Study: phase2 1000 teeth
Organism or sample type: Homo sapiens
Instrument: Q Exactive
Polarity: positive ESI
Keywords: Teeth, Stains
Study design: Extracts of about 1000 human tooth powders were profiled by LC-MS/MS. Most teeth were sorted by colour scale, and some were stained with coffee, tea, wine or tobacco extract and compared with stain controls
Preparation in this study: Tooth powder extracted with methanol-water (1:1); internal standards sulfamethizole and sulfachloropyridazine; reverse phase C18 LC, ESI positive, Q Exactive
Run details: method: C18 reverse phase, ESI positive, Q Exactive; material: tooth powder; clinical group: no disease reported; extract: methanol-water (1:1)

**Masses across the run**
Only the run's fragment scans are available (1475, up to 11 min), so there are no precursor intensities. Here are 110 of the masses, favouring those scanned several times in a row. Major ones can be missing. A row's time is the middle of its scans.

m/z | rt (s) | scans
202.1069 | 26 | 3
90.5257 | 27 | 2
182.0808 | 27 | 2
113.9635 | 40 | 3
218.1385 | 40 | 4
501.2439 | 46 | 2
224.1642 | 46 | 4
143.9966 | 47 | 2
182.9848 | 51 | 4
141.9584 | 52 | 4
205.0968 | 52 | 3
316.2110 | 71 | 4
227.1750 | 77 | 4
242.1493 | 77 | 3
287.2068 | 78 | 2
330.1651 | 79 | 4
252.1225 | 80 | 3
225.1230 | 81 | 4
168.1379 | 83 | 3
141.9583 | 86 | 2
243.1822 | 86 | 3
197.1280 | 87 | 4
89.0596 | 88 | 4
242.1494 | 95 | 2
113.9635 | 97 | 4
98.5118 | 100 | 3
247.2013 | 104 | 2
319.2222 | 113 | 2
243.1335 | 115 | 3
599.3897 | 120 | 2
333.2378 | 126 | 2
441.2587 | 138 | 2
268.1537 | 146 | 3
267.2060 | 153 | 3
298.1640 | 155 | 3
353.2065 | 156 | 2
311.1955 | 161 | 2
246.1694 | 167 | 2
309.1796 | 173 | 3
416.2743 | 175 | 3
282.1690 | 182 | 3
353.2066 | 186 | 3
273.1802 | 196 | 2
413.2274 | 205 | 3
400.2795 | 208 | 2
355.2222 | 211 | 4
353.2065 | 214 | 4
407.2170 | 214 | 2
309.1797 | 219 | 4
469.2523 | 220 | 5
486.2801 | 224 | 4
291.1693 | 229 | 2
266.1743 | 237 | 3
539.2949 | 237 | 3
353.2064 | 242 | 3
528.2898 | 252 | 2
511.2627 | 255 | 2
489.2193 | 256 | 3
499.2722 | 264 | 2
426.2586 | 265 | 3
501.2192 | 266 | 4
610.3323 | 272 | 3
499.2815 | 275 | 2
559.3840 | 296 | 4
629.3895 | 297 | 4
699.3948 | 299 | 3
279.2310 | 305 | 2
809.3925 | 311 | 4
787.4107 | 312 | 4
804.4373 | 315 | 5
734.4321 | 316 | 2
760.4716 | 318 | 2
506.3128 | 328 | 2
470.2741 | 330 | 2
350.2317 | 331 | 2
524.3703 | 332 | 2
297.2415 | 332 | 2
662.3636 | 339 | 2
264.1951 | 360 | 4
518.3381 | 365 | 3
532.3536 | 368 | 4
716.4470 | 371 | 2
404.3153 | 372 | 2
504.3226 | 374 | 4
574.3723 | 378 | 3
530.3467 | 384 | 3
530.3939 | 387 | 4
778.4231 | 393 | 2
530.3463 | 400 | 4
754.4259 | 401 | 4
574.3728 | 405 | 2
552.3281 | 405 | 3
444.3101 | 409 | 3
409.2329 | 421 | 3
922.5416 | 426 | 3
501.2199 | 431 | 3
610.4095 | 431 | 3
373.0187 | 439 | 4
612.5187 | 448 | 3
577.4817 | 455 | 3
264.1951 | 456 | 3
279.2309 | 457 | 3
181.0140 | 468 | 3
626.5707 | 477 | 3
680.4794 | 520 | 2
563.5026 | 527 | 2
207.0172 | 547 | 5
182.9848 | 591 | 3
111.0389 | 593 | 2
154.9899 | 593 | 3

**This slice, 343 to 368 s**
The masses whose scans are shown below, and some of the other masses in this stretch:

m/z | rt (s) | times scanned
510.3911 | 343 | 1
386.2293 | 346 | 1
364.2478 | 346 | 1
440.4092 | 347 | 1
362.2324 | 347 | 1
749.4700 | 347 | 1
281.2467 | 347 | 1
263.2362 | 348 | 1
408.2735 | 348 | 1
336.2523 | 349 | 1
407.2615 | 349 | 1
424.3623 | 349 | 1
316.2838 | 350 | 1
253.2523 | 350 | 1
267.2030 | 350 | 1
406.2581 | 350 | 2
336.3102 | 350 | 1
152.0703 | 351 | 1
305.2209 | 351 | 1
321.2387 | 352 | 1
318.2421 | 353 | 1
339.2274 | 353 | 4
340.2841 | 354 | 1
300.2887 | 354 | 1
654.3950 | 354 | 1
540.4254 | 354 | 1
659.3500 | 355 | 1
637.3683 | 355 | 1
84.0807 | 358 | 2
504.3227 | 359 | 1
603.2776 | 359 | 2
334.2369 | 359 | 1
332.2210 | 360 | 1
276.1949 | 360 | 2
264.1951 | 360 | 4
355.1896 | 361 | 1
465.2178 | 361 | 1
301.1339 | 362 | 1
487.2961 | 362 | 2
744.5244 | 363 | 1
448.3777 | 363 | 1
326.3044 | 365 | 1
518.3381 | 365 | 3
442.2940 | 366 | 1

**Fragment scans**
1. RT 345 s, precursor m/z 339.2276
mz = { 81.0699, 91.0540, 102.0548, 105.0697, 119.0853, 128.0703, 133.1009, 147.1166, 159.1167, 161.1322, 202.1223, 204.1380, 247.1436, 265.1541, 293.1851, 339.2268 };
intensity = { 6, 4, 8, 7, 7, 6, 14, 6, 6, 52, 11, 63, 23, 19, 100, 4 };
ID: Ion C18H31N2O4+, likely [M+H]+ of C18H30N2O4; structure open.
Annotated peaks: m/z 339.2268 C18H31N2O4+ precursor; m/z 293.1851 C16H25N2O3+; m/z 265.1541 C14H21N2O3+; m/z 204.1380 C13H18NO+; m/z 161.1322 C12H17+; m/z 159.1167 C12H15+; m/z 147.1166 C11H15+; m/z 133.1009 C10H13+; m/z 128.0703 C6H10NO2+; m/z 119.0853 C9H11+; m/z 105.0697 C8H9+; m/z 102.0548 C4H8NO2+; m/z 91.0540 C7H7+; m/z 81.0699 C6H9+

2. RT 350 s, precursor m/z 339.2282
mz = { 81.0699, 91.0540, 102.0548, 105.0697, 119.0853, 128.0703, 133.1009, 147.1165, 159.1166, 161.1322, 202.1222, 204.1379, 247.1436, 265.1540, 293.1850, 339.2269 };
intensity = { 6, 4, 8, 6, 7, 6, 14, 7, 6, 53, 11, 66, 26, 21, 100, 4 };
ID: Ion C18H31N2O4+, likely [M+H]+ of C18H30N2O4; structure open.
Annotated peaks: m/z 339.2269 C18H31N2O4+ precursor; m/z 293.1850 C16H25N2O3+; m/z 265.1540 C14H21N2O3+; m/z 204.1379 C13H18NO+; m/z 161.1322 C12H17+; m/z 159.1166 C12H15+; m/z 147.1165 C11H15+; m/z 133.1009 C10H13+; m/z 128.0703 C6H10NO2+; m/z 119.0853 C9H11+; m/z 105.0697 C8H9+; m/z 102.0548 C4H8NO2+; m/z 91.0540 C7H7+; m/z 81.0699 C6H9+

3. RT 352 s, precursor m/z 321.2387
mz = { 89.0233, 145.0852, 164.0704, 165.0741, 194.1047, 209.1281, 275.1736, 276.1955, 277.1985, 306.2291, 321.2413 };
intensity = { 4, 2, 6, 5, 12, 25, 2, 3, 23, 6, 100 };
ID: Tentative composition C18H34NaO3+. A better scan would help confirm this.

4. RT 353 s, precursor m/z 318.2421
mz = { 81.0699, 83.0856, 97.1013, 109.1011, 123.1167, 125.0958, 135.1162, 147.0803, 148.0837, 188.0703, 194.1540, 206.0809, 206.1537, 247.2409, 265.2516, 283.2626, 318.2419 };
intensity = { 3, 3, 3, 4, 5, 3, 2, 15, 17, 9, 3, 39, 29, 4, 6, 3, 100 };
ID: Tentative composition C20H32NO2+.

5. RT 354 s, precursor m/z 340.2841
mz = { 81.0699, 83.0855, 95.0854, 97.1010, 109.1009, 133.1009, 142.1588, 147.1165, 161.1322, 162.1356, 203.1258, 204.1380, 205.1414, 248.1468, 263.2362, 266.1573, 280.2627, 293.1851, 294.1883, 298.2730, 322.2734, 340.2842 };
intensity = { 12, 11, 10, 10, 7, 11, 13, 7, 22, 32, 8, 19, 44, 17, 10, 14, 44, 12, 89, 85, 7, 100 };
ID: Tentative composition C20H38NO3+.

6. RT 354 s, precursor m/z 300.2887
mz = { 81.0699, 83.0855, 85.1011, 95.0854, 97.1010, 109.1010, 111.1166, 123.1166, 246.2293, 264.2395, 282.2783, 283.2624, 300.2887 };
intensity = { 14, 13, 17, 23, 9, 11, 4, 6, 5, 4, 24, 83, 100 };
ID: [M+H]+ of C18H37NO2; probably Palmitoylethanolamide, CCCCCCCCCCCCCCCC(=O)NCCO or a near isomer. Class: Organonitrogen compounds.
Annotated peaks: m/z 300.2887 C18H38NO2+ precursor; m/z 283.2624 C18H35O2+; m/z 282.2783 C18H36NO+; m/z 123.1166 C9H15+; m/z 111.1166 C8H15+; m/z 109.1010 C8H13+; m/z 97.1010 C7H13+; m/z 95.0854 C7H11+; m/z 85.1011 C6H13+; m/z 83.0855 C6H11+; m/z 81.0699 C6H9+

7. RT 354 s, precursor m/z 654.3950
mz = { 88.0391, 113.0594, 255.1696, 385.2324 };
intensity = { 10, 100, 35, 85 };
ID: Tentative composition C33H56N3O10+.
Annotated peaks: m/z 385.2324 C19H33N2O6+; m/z 255.1696 C13H23N2O3+; m/z 113.0594 C6H9O2+; m/z 88.0391 C3H6NO2+

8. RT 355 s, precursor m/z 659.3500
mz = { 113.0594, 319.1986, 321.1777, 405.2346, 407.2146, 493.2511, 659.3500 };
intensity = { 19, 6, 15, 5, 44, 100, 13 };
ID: Ion C33H52N2NaO10+, likely [M+Na]+ of C33H52N2O10; structure open.
Annotated peaks: m/z 659.3500 C33H52N2NaO10+ precursor; m/z 407.2146 C19H32N2NaO6+; m/z 405.2346 C20H34N2NaO5+; m/z 321.1777 C15H26N2NaO4+; m/z 319.1986 C16H28N2NaO3+; m/z 113.0594 C6H9O2+

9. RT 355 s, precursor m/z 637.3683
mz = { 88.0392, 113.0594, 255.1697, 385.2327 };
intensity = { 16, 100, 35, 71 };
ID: Elutes with scan 8, and together they fit one molecule, C33H52N2O10, as [M+Na]+ there and [M+H]+ here. So this ion is probably C33H53N2O10+.
Annotated peaks: m/z 385.2327 C19H33N2O6+; m/z 255.1697 C13H23N2O3+; m/z 113.0594 C6H9O2+; m/z 88.0392 C3H6NO2+

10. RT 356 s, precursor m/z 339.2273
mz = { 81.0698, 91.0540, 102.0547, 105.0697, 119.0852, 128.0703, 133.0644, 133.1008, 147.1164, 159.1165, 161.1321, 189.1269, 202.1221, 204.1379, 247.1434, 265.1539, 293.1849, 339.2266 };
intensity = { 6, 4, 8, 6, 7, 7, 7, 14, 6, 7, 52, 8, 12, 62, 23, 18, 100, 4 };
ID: Ion C18H31N2O4+, likely [M+H]+ of C18H30N2O4; structure open.
Annotated peaks: m/z 339.2266 C18H31N2O4+ precursor; m/z 293.1849 C16H25N2O3+; m/z 265.1539 C14H21N2O3+; m/z 204.1379 C13H18NO+; m/z 189.1269 C13H17O+; m/z 161.1321 C12H17+; m/z 159.1165 C12H15+; m/z 147.1164 C11H15+; m/z 133.1008 C10H13+; m/z 133.0644 C9H9O+; m/z 128.0703 C6H10NO2+; m/z 119.0852 C9H11+; m/z 105.0697 C8H9+; m/z 102.0547 C4H8NO2+; m/z 91.0540 C7H7+; m/z 81.0698 C6H9+

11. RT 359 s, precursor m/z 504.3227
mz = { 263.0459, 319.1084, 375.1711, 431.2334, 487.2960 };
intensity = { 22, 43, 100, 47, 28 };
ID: Tentatively CC(C)(C)c1cc2c(c(C(C)(C)C)c1)OP(=O)(O)Oc1c(cc(C(C)(C)C)cc1C(C)(C)C)C2 (C29H43O4P, [M+NH4]+).
Annotated peaks: m/z 487.2960 C29H44O4P+; m/z 431.2334 C25H36O4P+; m/z 375.1711 C21H28O4P+; m/z 319.1084 C17H20O4P+; m/z 263.0459 C13H12O4P+
Structure candidates for C29H43O4P [M+NH4]+, most likely first: 0.63 CC(C)(C)c1cc2c(c(C(C)(C)C)c1)OP(=O)(O)Oc1c(cc(C(C)(C)C)cc1C(C)(C)C)C2; 0.37 none of these

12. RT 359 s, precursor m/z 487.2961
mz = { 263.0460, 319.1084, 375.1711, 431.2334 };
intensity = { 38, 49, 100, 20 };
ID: Comes out with scan 11, and together they fit one molecule, C29H43O4P, as [M+NH4]+ there and [M+H]+ here. Tentatively CC(C)(C)c1cc2c(c(C(C)(C)C)c1)OP(=O)(O)Oc1c(cc(C(C)(C)C)cc1C(C)(C)C)C2 (C29H43O4P, [M+H]+). Class: Organic phosphoric acids and derivatives.
Annotated peaks: m/z 431.2334 C25H36O4P+; m/z 375.1711 C21H28O4P+; m/z 319.1084 C17H20O4P+; m/z 263.0460 C13H12O4P+
Structure candidates for C29H43O4P [M+H]+, most likely first: 0.54 CC(C)(C)c1cc2c(c(C(C)(C)C)c1)OP(=O)(O)Oc1c(cc(C(C)(C)C)cc1C(C)(C)C)C2; 0.04 CC(C)(C)c1ccc2c(C(C)(C)C)c1Cc1c(C(C)(C)C)ccc(c1C(C)(C)C)OP(=O)(O)O2; 0.04 COP1(=O)Oc2c(cc(C(C)(C)C)cc2C(C)(C)C)-c2cc(C(C)(C)C)cc(C(C)(C)C)c2O1; 0.04 CC(C)(C)c1cc2c(c(C(C)(C)C)c1)Cc1c(cc(C(C)(C)C)cc1C(C)(C)C)OP(=O)(O)O2; 0.34 none of these

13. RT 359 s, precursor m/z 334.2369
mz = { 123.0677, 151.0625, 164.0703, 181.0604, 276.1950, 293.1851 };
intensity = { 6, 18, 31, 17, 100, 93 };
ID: Tentative composition C20H32NO3+.
Annotated peaks: m/z 276.1950 C17H26NO2+; m/z 164.0703 C9H10NO2+; m/z 151.0625 C8H9NO2+•

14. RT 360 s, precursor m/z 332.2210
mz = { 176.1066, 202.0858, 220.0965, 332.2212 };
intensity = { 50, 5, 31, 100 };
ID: The ion is C20H30NO3+. Class: Benzene and substituted derivatives.
Annotated peaks: m/z 332.2212 C20H30NO3+ precursor; m/z 220.0965 C12H14NO3+; m/z 202.0858 C12H12NO2+; m/z 176.1066 C11H14NO+

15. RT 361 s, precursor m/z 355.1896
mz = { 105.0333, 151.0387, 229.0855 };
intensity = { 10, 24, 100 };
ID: Ion C22H27O4+, likely [M+H]+ of C22H26O4; structure open. Class: Benzene and substituted derivatives.
Annotated peaks: m/z 229.0855 C14H13O3+; m/z 151.0387 C8H7O3+; m/z 105.0333 C7H5O+

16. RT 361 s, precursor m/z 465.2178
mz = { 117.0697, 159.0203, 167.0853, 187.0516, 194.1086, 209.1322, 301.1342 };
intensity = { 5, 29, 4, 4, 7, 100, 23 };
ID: Ranked ion formulas (unconfirmed): C28H34O4P+, score 0.87. The first would be C28H33O4P as [M+H]+. Assuming C28H34O4P+: assigned ions: 209.1322 C16H17+, 187.0516 C8H12O3P+, 167.0853 C13H11+, 159.0203 C6H8O3P+, 117.0697 C9H9+.

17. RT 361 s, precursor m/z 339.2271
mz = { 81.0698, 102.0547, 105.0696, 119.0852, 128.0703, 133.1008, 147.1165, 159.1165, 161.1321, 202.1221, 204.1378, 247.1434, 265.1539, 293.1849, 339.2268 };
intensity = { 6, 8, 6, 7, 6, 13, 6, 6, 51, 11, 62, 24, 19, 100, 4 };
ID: Ion C18H31N2O4+, likely [M+H]+ of C18H30N2O4; structure open.
Annotated peaks: m/z 339.2268 C18H31N2O4+ precursor; m/z 293.1849 C16H25N2O3+; m/z 265.1539 C14H21N2O3+; m/z 204.1378 C13H18NO+; m/z 161.1321 C12H17+; m/z 159.1165 C12H15+; m/z 147.1165 C11H15+; m/z 133.1008 C10H13+; m/z 128.0703 C6H10NO2+; m/z 119.0852 C9H11+; m/z 105.0696 C8H9+; m/z 102.0547 C4H8NO2+; m/z 81.0698 C6H9+

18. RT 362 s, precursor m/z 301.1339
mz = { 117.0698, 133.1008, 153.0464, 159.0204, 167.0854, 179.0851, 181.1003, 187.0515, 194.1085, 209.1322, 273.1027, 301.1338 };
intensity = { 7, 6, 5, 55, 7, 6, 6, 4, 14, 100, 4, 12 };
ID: Low-mass fragments fit 133.1008 C10H13+, 117.0698 C9H9+.

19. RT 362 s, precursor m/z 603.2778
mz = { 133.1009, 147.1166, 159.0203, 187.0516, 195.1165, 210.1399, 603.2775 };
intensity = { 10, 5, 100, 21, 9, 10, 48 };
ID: Low-mass fragments fit 133.1009 C10H13+. Ranked ion formulas (unconfirmed): C25H48O14P+, score 0.36.

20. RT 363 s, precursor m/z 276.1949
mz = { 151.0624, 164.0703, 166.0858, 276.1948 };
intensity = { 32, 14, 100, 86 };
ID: The ion is C17H26NO2+. Class: Benzene and substituted derivatives.
Annotated peaks: m/z 276.1948 C17H26NO2+ precursor; m/z 166.0858 C9H12NO2+; m/z 164.0703 C9H10NO2+; m/z 151.0624 C8H9NO2+•

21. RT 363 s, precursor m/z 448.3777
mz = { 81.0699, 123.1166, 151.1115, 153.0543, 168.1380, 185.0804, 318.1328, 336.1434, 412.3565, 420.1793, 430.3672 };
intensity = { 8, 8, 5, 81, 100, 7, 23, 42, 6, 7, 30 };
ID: The ion is C28H50NO3+.
Annotated peaks: m/z 430.3672 C28H48NO2+; m/z 412.3565 C28H46NO+; m/z 168.1380 C10H18NO+; m/z 153.0543 C8H9O3+; m/z 151.1115 C10H15O+; m/z 123.1166 C9H15+; m/z 81.0699 C6H9+

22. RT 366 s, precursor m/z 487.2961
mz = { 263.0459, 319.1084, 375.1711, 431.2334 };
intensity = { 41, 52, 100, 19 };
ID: Appears at about the same time as scan 11, and the two masses fit one molecule, C29H43O4P, as [M+NH4]+ there and [M+H]+ here. Tentatively CC(C)(C)c1cc2c(c(C(C)(C)C)c1)OP(=O)(O)Oc1c(cc(C(C)(C)C)cc1C(C)(C)C)C2 (C29H43O4P, [M+H]+). Class: Organic phosphoric acids and derivatives.
Annotated peaks: m/z 431.2334 C25H36O4P+; m/z 375.1711 C21H28O4P+; m/z 319.1084 C17H20O4P+; m/z 263.0459 C13H12O4P+
Structure candidates for C29H43O4P [M+H]+, most likely first: 0.54 CC(C)(C)c1cc2c(c(C(C)(C)C)c1)OP(=O)(O)Oc1c(cc(C(C)(C)C)cc1C(C)(C)C)C2; 0.04 CC(C)(C)c1ccc2c(C(C)(C)C)c1Cc1c(C(C)(C)C)ccc(c1C(C)(C)C)OP(=O)(O)O2; 0.04 COP1(=O)Oc2c(cc(C(C)(C)C)cc2C(C)(C)C)-c2cc(C(C)(C)C)cc(C(C)(C)C)c2O1; 0.04 CC(C)(C)c1cc2c(c(C(C)(C)C)c1)Cc1c(cc(C(C)(C)C)cc1C(C)(C)C)OP(=O)(O)O2; 0.34 none of these

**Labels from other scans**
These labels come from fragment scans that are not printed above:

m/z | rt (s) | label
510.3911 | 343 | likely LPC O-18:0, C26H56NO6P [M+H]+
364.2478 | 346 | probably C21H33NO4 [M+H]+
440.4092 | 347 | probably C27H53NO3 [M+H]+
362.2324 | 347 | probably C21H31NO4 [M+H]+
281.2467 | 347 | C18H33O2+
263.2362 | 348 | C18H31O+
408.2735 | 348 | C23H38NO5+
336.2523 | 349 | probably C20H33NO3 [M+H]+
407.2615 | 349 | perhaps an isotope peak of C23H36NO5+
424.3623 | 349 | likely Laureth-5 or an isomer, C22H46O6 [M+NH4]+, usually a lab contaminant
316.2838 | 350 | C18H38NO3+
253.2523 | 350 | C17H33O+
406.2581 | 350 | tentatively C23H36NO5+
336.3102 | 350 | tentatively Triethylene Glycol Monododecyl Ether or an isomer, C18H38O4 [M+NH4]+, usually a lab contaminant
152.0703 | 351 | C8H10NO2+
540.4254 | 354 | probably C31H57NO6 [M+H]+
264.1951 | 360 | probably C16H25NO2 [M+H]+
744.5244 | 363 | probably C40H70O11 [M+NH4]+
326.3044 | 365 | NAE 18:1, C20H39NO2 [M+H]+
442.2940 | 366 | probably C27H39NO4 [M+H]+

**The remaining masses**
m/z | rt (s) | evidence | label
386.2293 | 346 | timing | probably [M+Na]+ of the molecule that gives 364.2478 (C21H33NO4)
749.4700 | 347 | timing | probably [2M+Na]+ of the molecule that gives 364.2478 (C21H33NO4)
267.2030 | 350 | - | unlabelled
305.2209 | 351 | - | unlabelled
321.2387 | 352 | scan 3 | tentatively C18H34NaO3+
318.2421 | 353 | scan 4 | tentatively C20H32NO2+
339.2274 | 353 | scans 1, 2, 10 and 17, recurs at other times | probably C18H30N2O4 [M+H]+ (perhaps background, or a peak's tail)
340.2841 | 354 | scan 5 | tentatively C20H38NO3+
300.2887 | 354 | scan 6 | likely Palmitoylethanolamide or an isomer, C18H37NO2 [M+H]+
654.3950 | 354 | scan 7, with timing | probably [M+NH4]+ of the molecule that gives 637.3683 (C33H52N2O10)
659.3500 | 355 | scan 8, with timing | probably [M+Na]+ of the molecule that gives 637.3683 (C33H52N2O10)
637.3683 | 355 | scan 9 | probably C33H52N2O10 [M+H]+
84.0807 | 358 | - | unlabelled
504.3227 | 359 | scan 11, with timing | probably [M+NH4]+ of the molecule that gives 487.2961 (C29H43O4P), usually a lab contaminant
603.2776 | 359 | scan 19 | unlabelled
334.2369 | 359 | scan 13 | tentatively C20H32NO3+
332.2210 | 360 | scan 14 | C20H30NO3+
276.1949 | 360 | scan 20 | C17H26NO2+
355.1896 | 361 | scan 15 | probably C22H26O4 [M+H]+
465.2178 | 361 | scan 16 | unlabelled
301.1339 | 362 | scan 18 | unlabelled
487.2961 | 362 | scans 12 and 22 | tentatively CC(C)(C)c1cc2c(c(C(C)(C)C)c1)OP(=O)(O)Oc1c(cc(C(C)(C)C)cc1C(C)(C)C)C2, C29H43O4P [M+H]+, usually a lab contaminant
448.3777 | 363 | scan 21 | C28H50NO3+
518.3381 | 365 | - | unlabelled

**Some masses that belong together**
- At 346 s, 3 masses probably come from one molecule, C21H33NO4: 364.2478 [M+H]+, 386.2293 [M+Na]+ and 749.4700 [2M+Na]+.
- At 355 s, 3 masses probably come from one molecule, C33H52N2O10: 637.3683 [M+H]+, 659.3500 [M+Na]+ and 654.3950 [M+NH4]+.
- At 362 s, 2 masses probably come from one molecule, tentatively CC(C)(C)c1cc2c(c(C(C)(C)C)c1)OP(=O)(O)Oc1c(cc(C(C)(C)C)cc1C(C)(C)C)C2 (C29H43O4P), usually a lab contaminant: 487.2961 [M+H]+ and 504.3227 [M+NH4]+.